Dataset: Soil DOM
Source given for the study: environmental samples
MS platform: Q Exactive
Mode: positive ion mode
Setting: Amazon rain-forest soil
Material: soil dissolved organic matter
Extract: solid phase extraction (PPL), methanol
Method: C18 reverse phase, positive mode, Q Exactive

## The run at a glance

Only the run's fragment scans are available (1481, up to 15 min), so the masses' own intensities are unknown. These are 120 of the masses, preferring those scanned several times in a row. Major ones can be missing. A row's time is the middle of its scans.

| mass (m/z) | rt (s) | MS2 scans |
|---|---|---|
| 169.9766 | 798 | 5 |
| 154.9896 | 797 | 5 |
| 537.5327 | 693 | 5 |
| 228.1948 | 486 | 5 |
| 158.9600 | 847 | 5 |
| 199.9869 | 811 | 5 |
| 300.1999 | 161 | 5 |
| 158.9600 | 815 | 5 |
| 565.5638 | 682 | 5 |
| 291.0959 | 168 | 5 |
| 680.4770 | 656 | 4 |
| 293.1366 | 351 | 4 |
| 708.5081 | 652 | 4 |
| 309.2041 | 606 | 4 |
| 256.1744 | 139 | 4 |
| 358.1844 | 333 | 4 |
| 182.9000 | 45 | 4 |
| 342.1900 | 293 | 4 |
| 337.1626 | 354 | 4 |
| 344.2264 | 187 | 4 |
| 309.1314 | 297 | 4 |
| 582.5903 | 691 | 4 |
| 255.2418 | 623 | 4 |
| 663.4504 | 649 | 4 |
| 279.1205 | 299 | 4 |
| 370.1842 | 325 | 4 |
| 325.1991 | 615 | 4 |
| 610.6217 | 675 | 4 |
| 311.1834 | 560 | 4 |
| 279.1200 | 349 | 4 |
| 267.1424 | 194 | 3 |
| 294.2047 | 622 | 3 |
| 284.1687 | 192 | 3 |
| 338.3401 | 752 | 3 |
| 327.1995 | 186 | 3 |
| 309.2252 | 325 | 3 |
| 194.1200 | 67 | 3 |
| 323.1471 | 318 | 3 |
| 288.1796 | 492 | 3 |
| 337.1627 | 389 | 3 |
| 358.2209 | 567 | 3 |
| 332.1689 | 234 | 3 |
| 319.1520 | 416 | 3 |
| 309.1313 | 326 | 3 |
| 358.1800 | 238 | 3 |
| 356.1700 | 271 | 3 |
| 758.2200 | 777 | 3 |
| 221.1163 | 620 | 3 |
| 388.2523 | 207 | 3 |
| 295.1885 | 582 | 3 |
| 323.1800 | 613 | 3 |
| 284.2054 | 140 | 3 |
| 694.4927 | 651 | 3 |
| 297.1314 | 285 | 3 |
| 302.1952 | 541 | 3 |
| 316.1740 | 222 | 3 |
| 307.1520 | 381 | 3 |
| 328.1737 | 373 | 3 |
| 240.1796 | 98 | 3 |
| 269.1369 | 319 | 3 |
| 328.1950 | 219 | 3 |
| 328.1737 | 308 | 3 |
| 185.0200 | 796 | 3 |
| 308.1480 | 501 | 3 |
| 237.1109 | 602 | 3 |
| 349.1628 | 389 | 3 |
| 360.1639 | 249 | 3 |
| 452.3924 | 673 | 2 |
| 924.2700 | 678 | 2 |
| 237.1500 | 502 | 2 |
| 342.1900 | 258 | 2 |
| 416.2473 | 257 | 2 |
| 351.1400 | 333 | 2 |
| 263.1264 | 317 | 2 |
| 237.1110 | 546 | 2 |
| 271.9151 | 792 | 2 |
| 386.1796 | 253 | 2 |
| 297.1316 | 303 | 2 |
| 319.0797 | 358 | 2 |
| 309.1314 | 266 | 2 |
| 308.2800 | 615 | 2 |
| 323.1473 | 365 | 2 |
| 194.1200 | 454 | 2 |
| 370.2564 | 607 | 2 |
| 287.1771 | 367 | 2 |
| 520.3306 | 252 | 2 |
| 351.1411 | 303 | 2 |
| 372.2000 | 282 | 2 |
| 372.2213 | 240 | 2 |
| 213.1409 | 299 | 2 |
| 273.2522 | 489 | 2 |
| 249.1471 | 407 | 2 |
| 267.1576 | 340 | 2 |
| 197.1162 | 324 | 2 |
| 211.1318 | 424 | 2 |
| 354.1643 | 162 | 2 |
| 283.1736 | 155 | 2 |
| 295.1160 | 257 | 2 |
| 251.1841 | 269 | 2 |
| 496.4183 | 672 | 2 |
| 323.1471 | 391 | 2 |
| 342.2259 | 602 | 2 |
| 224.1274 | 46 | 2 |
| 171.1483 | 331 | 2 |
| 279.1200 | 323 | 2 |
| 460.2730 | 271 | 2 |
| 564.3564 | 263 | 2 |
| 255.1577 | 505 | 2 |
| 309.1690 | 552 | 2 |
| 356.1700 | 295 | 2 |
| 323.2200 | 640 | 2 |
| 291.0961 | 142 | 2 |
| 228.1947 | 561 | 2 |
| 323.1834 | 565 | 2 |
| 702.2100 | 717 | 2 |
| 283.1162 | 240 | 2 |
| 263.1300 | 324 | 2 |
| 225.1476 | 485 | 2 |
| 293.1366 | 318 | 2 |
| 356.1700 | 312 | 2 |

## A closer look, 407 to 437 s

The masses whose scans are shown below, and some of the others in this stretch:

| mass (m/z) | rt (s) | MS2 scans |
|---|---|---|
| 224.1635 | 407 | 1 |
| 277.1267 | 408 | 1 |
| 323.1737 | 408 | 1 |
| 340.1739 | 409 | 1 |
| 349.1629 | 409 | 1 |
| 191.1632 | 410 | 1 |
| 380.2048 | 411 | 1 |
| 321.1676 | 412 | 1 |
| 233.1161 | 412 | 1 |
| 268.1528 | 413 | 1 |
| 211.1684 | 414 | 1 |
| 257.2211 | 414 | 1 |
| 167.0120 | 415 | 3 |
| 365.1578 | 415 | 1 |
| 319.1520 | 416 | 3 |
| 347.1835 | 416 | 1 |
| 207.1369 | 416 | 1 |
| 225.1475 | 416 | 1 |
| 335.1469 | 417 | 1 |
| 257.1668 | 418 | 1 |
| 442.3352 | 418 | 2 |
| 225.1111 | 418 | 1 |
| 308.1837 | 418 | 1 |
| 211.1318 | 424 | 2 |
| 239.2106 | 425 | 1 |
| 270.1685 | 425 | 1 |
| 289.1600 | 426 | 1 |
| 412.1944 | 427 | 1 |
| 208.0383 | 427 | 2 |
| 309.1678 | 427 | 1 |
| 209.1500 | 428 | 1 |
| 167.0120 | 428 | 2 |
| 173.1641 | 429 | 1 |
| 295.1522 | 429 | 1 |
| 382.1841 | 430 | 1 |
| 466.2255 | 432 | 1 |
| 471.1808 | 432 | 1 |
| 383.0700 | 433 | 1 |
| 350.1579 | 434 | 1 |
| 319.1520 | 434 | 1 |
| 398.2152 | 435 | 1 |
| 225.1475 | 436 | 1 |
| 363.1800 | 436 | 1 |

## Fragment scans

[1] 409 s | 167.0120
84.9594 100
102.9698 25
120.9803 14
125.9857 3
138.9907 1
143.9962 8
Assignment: Reads as inorganic or metal-containing ion.

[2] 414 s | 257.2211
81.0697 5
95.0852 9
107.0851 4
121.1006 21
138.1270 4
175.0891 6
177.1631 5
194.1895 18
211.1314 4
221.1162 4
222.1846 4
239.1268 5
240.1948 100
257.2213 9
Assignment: Ion C14H29N2O2+, likely [M+H]+ of C14H28N2O2; structure open.
Peaks:
  257.2213 = precursor
  240.1948 = C14H26NO2+ (loss of NH3)
  194.1895 = C13H24N+ (loss of CH5NO2)
  177.1631 = C13H21+
  121.1006 = C9H13+
  107.0851 = C8H11+
  95.0852 = C7H11+ (loss of C7H18N2O2)
  81.0697 = C6H9+ (loss of C8H20N2O2)
Chance of each structure:
  tetradecanediamide, NC(=O)CCCCCCCCCCCCC(N)=O as [M+H]+: 44%
  13-cyanotridecanoic acid, N#CCCCCCCCCCCCCC(=O)O as [M+NH4]+: 7%
  other: 49%

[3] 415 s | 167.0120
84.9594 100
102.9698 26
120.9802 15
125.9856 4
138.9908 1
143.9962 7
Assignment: Reads as inorganic or metal-containing ion.

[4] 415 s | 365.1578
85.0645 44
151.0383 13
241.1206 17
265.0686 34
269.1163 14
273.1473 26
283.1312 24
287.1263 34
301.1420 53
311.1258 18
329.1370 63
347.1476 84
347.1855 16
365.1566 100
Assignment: Ion C19H25O7+, likely [M+H]+ of C19H24O7; structure open.
Peaks:
  365.1566 = precursor
  347.1476 = C19H23O6+ (loss of H2O)
  329.1370 = C19H21O5+ (loss of 2 H2O)
  311.1258 = C19H19O4+ (loss of 3 H2O)
  301.1420 = C18H21O4+ (loss of CH2O2 + H2O)
  287.1263 = C17H19O4+ (loss of C2H6O3)
  283.1312 = C18H19O3+
  273.1473 = C17H21O3+ (loss of C2H4O4)
  269.1163 = C17H17O3+
  265.0686 = C13H13O6+ (loss of C6H12O)
  241.1206 = C16H17O2+ (loss of C3H8O5)
  151.0383 = C8H7O3+
  85.0645 = C5H9O+

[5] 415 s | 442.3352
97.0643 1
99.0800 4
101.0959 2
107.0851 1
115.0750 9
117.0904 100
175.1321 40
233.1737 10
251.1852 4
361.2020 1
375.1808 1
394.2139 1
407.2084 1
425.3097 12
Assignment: [M+NH4]+ of C21H44O8, probably PPG (7), CC(O)COC(C)COC(C)COC(C)COC(C)COC(C)COC(C)CO. Class: Organooxygen compounds.
Peaks:
  425.3097 = C21H45O8+ (loss of NH3)
  233.1737 = C12H25O4+
  175.1321 = C9H19O3+
  117.0904 = C6H13O2+
  115.0750 = C6H11O2+
Chance of each structure for C21H44O8 [M+NH4]+:
  PPG (7), CC(O)COC(C)COC(C)COC(C)COC(C)COC(C)COC(C)CO: 76%
  CC(O)COCC(C)OCC(C)OCC(C)OCC(C)OCC(C)OCC(C)O: 4%
  other: 20%

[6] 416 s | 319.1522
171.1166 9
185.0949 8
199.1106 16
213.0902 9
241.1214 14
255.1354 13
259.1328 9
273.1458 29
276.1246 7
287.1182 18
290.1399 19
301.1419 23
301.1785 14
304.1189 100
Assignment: Losses from the precursor: H2O to 301.1419, CH2O2 + H2O to 255.1354. Small ions: 171.1166 C13H15+. Formula: undetermined. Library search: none.

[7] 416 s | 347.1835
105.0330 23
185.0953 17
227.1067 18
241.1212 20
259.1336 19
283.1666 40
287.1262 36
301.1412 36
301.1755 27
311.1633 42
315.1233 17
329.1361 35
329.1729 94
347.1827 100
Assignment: The ion is C20H27O5+.
Peaks:
  347.1827 = precursor
  329.1729 = C20H25O4+ (loss of H2O)
  311.1633 = C20H23O3+ (loss of 2 H2O)
  301.1412 = C18H21O4+ (loss of C2H6O)
  287.1262 = C17H19O4+ (loss of C3H8O)
  241.1212 = C16H17O2+ (loss of C4H10O3)
  185.0953 = C13H13O+ (loss of C7H14O4)
  105.0330 = C7H5O+

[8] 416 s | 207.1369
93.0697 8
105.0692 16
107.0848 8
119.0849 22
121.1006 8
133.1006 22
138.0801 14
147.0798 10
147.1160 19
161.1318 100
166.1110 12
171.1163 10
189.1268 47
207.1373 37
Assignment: The ion is C13H19O2+.
Peaks:
  207.1373 = precursor
  189.1268 = C13H17O+ (loss of H2O)
  171.1163 = C13H15+ (loss of 2 H2O)
  161.1318 = C12H17+ (loss of CH2O2)
  147.1160 = C11H15+ (loss of C2H4O2)
  147.0798 = C10H11O+ (loss of C3H8O)
  133.1006 = C10H13+ (loss of C3H6O2)
  121.1006 = C9H13+ (loss of C4H6O2)
  119.0849 = C9H11+ (loss of C4H8O2)
  107.0848 = C8H11+ (loss of C5H8O2)
  105.0692 = C8H9+ (loss of C5H10O2)
  93.0697 = C7H9+ (loss of C6H10O2)

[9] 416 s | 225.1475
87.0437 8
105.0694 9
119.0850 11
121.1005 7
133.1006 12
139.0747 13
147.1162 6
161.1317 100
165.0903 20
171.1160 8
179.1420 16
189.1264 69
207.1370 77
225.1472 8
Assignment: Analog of Loliolide (CC1(C)CC(O)CC2(C)OC(=O)C=C12); mass difference +28.0313, +C2H4. Ion C13H21O3+, neutral C13H20O3. Treat the relationship as a lead only.
Peaks:
  225.1472 = precursor
  207.1370 = C13H19O2+ (loss of H2O)
  189.1264 = C13H17O+ (loss of 2 H2O)
  179.1420 = C12H19O+ (loss of CH2O2)
  171.1160 = C13H15+ (loss of 3 H2O)
  165.0903 = C10H13O2+ (loss of C3H8O)
  161.1317 = C12H17+ (loss of CH2O2 + H2O)
  147.1162 = C11H15+ (loss of C2H6O3)
  133.1006 = C10H13+ (loss of C3H8O3)
  121.1005 = C9H13+ (loss of C4H8O3)
  119.0850 = C9H11+ (loss of C4H10O3)
  105.0694 = C8H9+ (loss of C5H12O3)

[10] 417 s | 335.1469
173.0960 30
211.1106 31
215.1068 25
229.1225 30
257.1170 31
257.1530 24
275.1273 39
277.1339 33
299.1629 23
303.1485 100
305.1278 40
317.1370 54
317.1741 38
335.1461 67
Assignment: The ion is C18H23O6+.

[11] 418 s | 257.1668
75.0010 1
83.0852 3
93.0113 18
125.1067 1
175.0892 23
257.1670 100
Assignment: Ion C13H25N2OS+, likely [M+H]+ of C13H24N2OS; structure open.
Peaks:
  257.1670 = precursor
  175.0892 = C7H15N2OS+ (loss of C6H10)
  83.0852 = C6H11+ (loss of C7H14N2OS)

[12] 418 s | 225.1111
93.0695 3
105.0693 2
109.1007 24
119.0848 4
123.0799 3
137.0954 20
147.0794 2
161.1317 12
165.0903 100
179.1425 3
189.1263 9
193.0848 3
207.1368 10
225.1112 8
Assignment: Ion C12H17O4+, likely [M+H]+ of C12H16O4; structure open.
Peaks:
  225.1112 = precursor
  165.0903 = C10H13O2+ (loss of C2H4O2)
  137.0954 = C9H13O+ (loss of C3H4O3)
  109.1007 = C8H13+ (loss of C4H4O4)
Chance of each structure for C12H16O4 [M+H]+:
  COC(=O)C12CCC(C)(C(=O)C1=O)C2(C)C: 25%
  CC(=O)OC1CC2C(=O)C(=O)C1(C)C2(C)C: 25%
  methyl 5-methyl-2,6-dioxobicyclo[3.3.1]nonane-1-carboxylate, COC(=O)C12CCC(=O)C(C)(CCC1=O)C2: 12%
  C=C(C)C1(C(=O)OC)CCC(=O)C(C)C1=O: 9%
  other: 29%

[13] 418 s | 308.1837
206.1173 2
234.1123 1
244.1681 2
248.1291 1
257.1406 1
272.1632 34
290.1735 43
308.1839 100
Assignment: Ion C17H26NO4+, likely [M+H]+ of C17H25NO4; structure open.
Peaks:
  308.1839 = precursor
  290.1735 = C17H24NO3+ (loss of H2O)
  272.1632 = C17H22NO2+ (loss of 2 H2O)

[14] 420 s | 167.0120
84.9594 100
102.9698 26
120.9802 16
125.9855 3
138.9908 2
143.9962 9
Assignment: Reads as inorganic or metal-containing ion.

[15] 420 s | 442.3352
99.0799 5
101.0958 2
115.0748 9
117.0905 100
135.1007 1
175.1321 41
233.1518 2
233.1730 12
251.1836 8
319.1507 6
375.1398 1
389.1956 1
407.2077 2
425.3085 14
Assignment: [M+NH4]+ of C21H44O8, probably PPG (7), CC(O)COC(C)COC(C)COC(C)COC(C)COC(C)COC(C)CO. Class: Organooxygen compounds.
Peaks:
  425.3085 = C21H45O8+ (loss of NH3)
  251.1836 = C12H27O5+ (loss of C9H21NO3)
  233.1730 = C12H25O4+
  175.1321 = C9H19O3+
  117.0905 = C6H13O2+
  115.0748 = C6H11O2+
  99.0799 = C6H11O+
Chance of each structure for C21H44O8 [M+NH4]+:
  PPG (7), CC(O)COC(C)COC(C)COC(C)COC(C)COC(C)COC(C)CO: 76%
  CC(O)COCC(C)OCC(C)OCC(C)OCC(C)OCC(C)OCC(C)O: 4%
  other: 20%

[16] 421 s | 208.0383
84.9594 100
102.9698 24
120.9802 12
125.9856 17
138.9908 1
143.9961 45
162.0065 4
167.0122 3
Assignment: Probably not a sample metabolite as such: calcium adduct ion, CaC7H10N3O2+.

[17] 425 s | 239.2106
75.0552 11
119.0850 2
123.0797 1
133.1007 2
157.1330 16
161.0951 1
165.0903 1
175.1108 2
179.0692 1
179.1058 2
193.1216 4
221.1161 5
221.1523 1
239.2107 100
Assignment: Best ion formula, uncertain: C14H27N2O+. This scan alone may not settle the call.
Peaks:
  239.2107 = precursor
  157.1330 = C8H17N2O+ (loss of C6H10)
  123.0797 = C8H11O+ (loss of C6H16N2)
  119.0850 = C9H11+
  75.0552 = C2H7N2O+ (loss of C12H20)

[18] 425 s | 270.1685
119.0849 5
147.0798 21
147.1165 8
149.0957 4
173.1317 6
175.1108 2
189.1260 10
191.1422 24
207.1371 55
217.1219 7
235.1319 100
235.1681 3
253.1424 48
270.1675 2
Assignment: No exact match. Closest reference: Ambrosic acid, C=C(C(=O)O)C1CC2(C)C(=O)CCC23OC1CC3C ([M+NH4]+ 282.1700), shifted by -12.0000 (-C). Likely C14H20O4, observed as [M+NH4]+. The formula is firmer than the structure.
Peaks:
  270.1675 = precursor
  253.1424 = C14H21O4+ (loss of NH3)
  235.1319 = C14H19O3+ (loss of H2O + NH3)
  217.1219 = C14H17O2+ (loss of 2 H2O + NH3)
  207.1371 = C13H19O2+ (loss of CH5NO2)
  191.1422 = C13H19O+ (loss of CH5NO3)
  189.1260 = C13H17O+
  175.1108 = C12H15O+
  173.1317 = C13H17+
  149.0957 = C10H13O+ (loss of C4H11NO3)
  147.1165 = C11H15+ (loss of C3H9NO4)
  147.0798 = C10H11O+
  119.0849 = C9H11+ (loss of C5H13NO4)

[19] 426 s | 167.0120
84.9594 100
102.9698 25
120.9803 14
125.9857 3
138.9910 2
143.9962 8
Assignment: Reads as inorganic or metal-containing ion.

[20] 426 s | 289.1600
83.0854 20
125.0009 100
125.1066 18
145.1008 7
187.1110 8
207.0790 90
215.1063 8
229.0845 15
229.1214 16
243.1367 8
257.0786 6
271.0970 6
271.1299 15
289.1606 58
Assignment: Small ions: 145.1008 C11H13+, 83.0854 C6H11+. Formula: undetermined. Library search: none.

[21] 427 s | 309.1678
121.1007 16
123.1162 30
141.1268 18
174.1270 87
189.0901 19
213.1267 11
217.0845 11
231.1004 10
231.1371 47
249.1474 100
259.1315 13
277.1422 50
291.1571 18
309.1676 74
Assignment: The ion is C17H25O5+.
Peaks:
  309.1676 = precursor
  291.1571 = C17H23O4+ (loss of H2O)
  277.1422 = C16H21O4+ (loss of CH4O)
  259.1315 = C16H19O3+
  249.1474 = C15H21O3+ (loss of C2H4O2)
  231.1371 = C15H19O2+ (loss of C2H6O3)
  231.1004 = C14H15O3+
  213.1267 = C15H17O+
  189.0901 = C12H13O2+ (loss of C5H12O3)
  141.1268 = C9H17O+ (loss of C8H8O4)
  123.1162 = C9H15+ (loss of C8H10O5)
  121.1007 = C9H13+ (loss of C8H12O5)

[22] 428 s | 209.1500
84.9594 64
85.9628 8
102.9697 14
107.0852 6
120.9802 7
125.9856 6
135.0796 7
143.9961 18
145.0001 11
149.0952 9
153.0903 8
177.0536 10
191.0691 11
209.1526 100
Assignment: Small ions: 149.0952 C10H13O+, 135.0796 C9H11O+. Formula: undetermined. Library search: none.

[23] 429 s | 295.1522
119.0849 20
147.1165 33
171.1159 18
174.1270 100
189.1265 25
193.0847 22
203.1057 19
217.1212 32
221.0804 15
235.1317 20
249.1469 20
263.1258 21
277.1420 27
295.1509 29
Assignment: Ion C16H23O5+, likely [M+H]+ of C16H22O5; structure open. This scan alone may not settle the call.
Peaks:
  295.1509 = precursor
  277.1420 = C16H21O4+ (loss of H2O)
  263.1258 = C15H19O4+ (loss of CH4O)
  249.1469 = C15H21O3+ (loss of CH2O2)
  235.1317 = C14H19O3+ (loss of C2H4O2)
  221.0804 = C12H13O4+ (loss of C4H10O)
  217.1212 = C14H17O2+ (loss of C2H6O3)
  203.1057 = C13H15O2+ (loss of C3H8O3)
  193.0847 = C11H13O3+ (loss of C5H10O2)
  189.1265 = C13H17O+ (loss of C3H6O4)
  171.1159 = C13H15+ (loss of C3H8O5)
  147.1165 = C11H15+ (loss of C5H8O5)
  119.0849 = C9H11+ (loss of C7H12O5)

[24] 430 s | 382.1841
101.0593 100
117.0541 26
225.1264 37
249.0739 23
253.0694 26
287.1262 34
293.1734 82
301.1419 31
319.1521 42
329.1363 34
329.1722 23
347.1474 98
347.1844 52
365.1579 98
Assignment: Ion C19H28NO7+, likely [M+NH4]+ of C19H24O7; structure open.
Peaks:
  365.1579 = C19H25O7+ (loss of NH3)
  347.1474 = C19H23O6+ (loss of H2O + NH3)
  329.1363 = C19H21O5+ (loss of 2 H2O + NH3)
  319.1521 = C18H23O5+ (loss of CH5NO2)
  301.1419 = C18H21O4+
  293.1734 = C17H25O4+ (loss of C2H3NO3)
  287.1262 = C17H19O4+
  253.0694 = C12H13O6+ (loss of C7H15NO)
  249.0739 = C13H13O5+ (loss of C6H15NO2)
  225.1264 = C16H17O+
  117.0541 = C5H9O3+
  101.0593 = C5H9O2+

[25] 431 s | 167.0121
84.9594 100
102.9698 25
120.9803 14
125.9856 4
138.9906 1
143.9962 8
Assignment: Reads as inorganic or metal-containing ion.

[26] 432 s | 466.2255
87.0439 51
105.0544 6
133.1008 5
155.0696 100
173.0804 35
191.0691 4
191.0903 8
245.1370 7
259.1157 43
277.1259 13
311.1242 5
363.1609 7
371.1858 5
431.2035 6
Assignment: [M+NH4]+ of C20H32O11, probably CC(O)CC(=O)OC(C)CC(=O)OC(C)CC(=O)OC(C)CC(=O)OC(C)CC(=O)O. Class: Carboxylic acids and derivatives.
Peaks:
  277.1259 = C12H21O7+ (loss of C8H15NO4)
  259.1157 = C12H19O6+
  245.1370 = C12H21O5+
  191.0903 = C8H15O5+
  191.0691 = C11H11O3+
  173.0804 = C8H13O4+
  155.0696 = C8H11O3+
  133.1008 = C10H13+
  105.0544 = C4H9O3+
  87.0439 = C4H7O2+
Chance of each structure for C20H32O11 [M+NH4]+:
  CC(O)CC(=O)OC(C)CC(=O)OC(C)CC(=O)OC(C)CC(=O)OC(C)CC(=O)O: 72%
  other: 28%

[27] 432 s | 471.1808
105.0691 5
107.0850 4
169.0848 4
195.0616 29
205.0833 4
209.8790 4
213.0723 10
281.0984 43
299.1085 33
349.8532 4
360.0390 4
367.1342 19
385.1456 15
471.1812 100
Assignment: Elutes with scan 26, and together they fit one molecule, C20H32O11, as [M+NH4]+ there and [M+Na]+ here. [M+Na]+ of C20H32O11, probably CC(O)CC(=O)OC(C)CC(=O)OC(C)CC(=O)OC(C)CC(=O)OC(C)CC(=O)O. Class: Carboxylic acids and derivatives.
Peaks:
  471.1812 = precursor
  385.1456 = C16H26NaO9+ (loss of C4H6O2)
  367.1342 = C16H24NaO8+ (loss of C4H8O3)
  299.1085 = C12H20NaO7+ (loss of C8H12O4)
  281.0984 = C12H18NaO6+ (loss of C8H14O5)
  213.0723 = C8H14NaO5+
  205.0833 = C10H14NaO3+
  195.0616 = C8H12NaO4+
  169.0848 = C9H13O3+
  107.0850 = C8H11+
  105.0691 = C8H9+
Chance of each structure for C20H32O11 [M+Na]+:
  CC(O)CC(=O)OC(C)CC(=O)OC(C)CC(=O)OC(C)CC(=O)OC(C)CC(=O)O: 77%
  other: 23%

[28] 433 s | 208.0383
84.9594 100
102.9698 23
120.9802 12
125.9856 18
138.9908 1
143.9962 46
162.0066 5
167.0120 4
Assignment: Probably not a sample metabolite as such: calcium adduct ion, CaC7H10N3O2+.

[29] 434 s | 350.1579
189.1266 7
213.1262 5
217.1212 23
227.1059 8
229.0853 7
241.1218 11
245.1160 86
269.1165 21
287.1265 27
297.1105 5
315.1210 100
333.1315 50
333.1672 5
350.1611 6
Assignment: Ion C18H24NO6+, likely [M+NH4]+ of C18H20O6; structure open.
Peaks:
  350.1611 = precursor
  333.1315 = C18H21O6+ (loss of NH3)
  315.1210 = C18H19O5+ (loss of H2O + NH3)
  297.1105 = C18H17O4+ (loss of 2 H2O + NH3)
  287.1265 = C17H19O4+ (loss of CH5NO2)
  269.1165 = C17H17O3+
  245.1160 = C15H17O3+ (loss of C3H7NO3)
  241.1218 = C16H17O2+ (loss of C2H7NO4)
  229.0853 = C14H13O3+ (loss of C4H11NO3)
  227.1059 = C15H15O2+ (loss of C3H9NO4)
  217.1212 = C14H17O2+ (loss of C4H7NO4)
  213.1262 = C15H17O+ (loss of C3H7NO5)
  189.1266 = C13H17O+ (loss of C5H7NO5)
Chance of each structure for C18H20O6 [M+NH4]+:
  Bybetaochlamic acid, CCCC1CC2=C(CC(CC)CC3=C1C(=O)OC3=O)C(=O)OC2=O: 15%
  CCC1C=C2C(=O)OC(O)=C2CC2(C)C(=O)OC(=O)C2=CC1CC: 6%
  agnestadride A, CCC=CC1=C2CCC3=C(C(=O)OC3=O)C(CCC)C2(O)OC1=O: 5%
  CCCC1CC2=C(C(=O)OC2=O)C(CCC)CC2=C1C(=O)OC2=O: 4%
  CC(C)C1CC2=C(C(=O)OC2=O)C(C(C)C)CC2=C1C(=O)OC2=O: 4%
  other: 66%

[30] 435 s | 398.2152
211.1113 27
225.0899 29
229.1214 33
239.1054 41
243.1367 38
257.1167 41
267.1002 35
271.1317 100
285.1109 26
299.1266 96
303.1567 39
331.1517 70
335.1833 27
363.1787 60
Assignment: Ion C20H32NO7+, likely [M+NH4]+ of C20H28O7; structure open.
Peaks:
  363.1787 = C20H27O6+ (loss of H2O + NH3)
  335.1833 = C19H27O5+ (loss of CH5NO2)
  331.1517 = C19H23O5+
  303.1567 = C18H23O4+
  299.1266 = C18H19O4+
  285.1109 = C17H17O4+
  271.1317 = C17H19O3+
  267.1002 = C17H15O3+
  211.1113 = C15H15O+

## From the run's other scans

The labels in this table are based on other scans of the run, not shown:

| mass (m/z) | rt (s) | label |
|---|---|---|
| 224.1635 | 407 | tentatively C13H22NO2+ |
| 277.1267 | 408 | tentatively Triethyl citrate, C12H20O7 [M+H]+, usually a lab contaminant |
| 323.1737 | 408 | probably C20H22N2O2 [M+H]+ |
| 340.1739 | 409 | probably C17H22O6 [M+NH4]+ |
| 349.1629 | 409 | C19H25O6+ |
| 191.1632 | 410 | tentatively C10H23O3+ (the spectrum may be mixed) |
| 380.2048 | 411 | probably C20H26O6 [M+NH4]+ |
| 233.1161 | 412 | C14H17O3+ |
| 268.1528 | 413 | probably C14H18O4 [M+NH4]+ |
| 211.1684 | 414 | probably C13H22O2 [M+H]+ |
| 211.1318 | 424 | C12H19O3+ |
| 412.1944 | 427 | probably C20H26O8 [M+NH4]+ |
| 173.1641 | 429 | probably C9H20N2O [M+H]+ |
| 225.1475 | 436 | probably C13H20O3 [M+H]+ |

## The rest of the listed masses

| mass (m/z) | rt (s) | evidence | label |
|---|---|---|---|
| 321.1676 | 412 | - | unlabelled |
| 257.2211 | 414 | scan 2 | probably C14H28N2O2 [M+H]+ |
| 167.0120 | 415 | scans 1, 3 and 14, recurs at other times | probably an inorganic or metal-containing ion (perhaps background, or a peak's tail) |
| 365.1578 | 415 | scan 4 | probably C19H24O7 [M+H]+ |
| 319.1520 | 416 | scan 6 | unlabelled |
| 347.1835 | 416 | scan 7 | C20H27O5+ |
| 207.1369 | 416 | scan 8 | C13H19O2+ |
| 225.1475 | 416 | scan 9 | C13H21O3+ |
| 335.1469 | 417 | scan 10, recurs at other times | probably C18H23O6+ (perhaps background, or a peak's tail) |
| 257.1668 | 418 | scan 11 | probably C13H24N2OS [M+H]+ |
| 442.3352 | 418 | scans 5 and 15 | likely PPG (7), C21H44O8 [M+NH4]+, usually a lab contaminant |
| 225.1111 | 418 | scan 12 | probably C12H16O4 [M+H]+ |
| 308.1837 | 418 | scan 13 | probably C17H25NO4 [M+H]+ |
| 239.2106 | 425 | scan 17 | tentatively C14H27N2O+ |
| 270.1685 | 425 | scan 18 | probably C14H20O4 [M+NH4]+ |
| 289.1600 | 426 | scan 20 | unlabelled |
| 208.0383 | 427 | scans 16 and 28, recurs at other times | probably a calcium adduct ion (perhaps background, or a peak's tail) |
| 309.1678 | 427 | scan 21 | C17H25O5+ |
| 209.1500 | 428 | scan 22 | unlabelled |
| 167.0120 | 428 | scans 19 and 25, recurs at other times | probably an inorganic or metal-containing ion (perhaps background, or a peak's tail) |
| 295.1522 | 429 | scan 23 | probably C16H22O5 [M+H]+ |
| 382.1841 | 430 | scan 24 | probably C19H24O7 [M+NH4]+ |
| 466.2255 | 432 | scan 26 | likely CC(O)CC(=O)OC(C)CC(=O)OC(C)CC(=O)OC(C)CC(=O)OC(C)CC(=O)O, C20H32O11 [M+NH4]+ |
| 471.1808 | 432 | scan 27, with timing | probably [M+Na]+ of the molecule that gives 466.2255 (C20H32O11) |
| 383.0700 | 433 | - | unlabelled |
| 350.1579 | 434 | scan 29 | probably C18H20O6 [M+NH4]+ |
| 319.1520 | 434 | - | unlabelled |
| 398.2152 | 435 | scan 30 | probably C20H28O7 [M+NH4]+ |
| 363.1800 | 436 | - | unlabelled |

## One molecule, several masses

- At 432 s, 2 masses probably come from one molecule, likely CC(O)CC(=O)OC(C)CC(=O)OC(C)CC(=O)OC(C)CC(=O)OC(C)CC(=O)O (C20H32O11): 466.2255 [M+NH4]+ and 471.1808 [M+Na]+.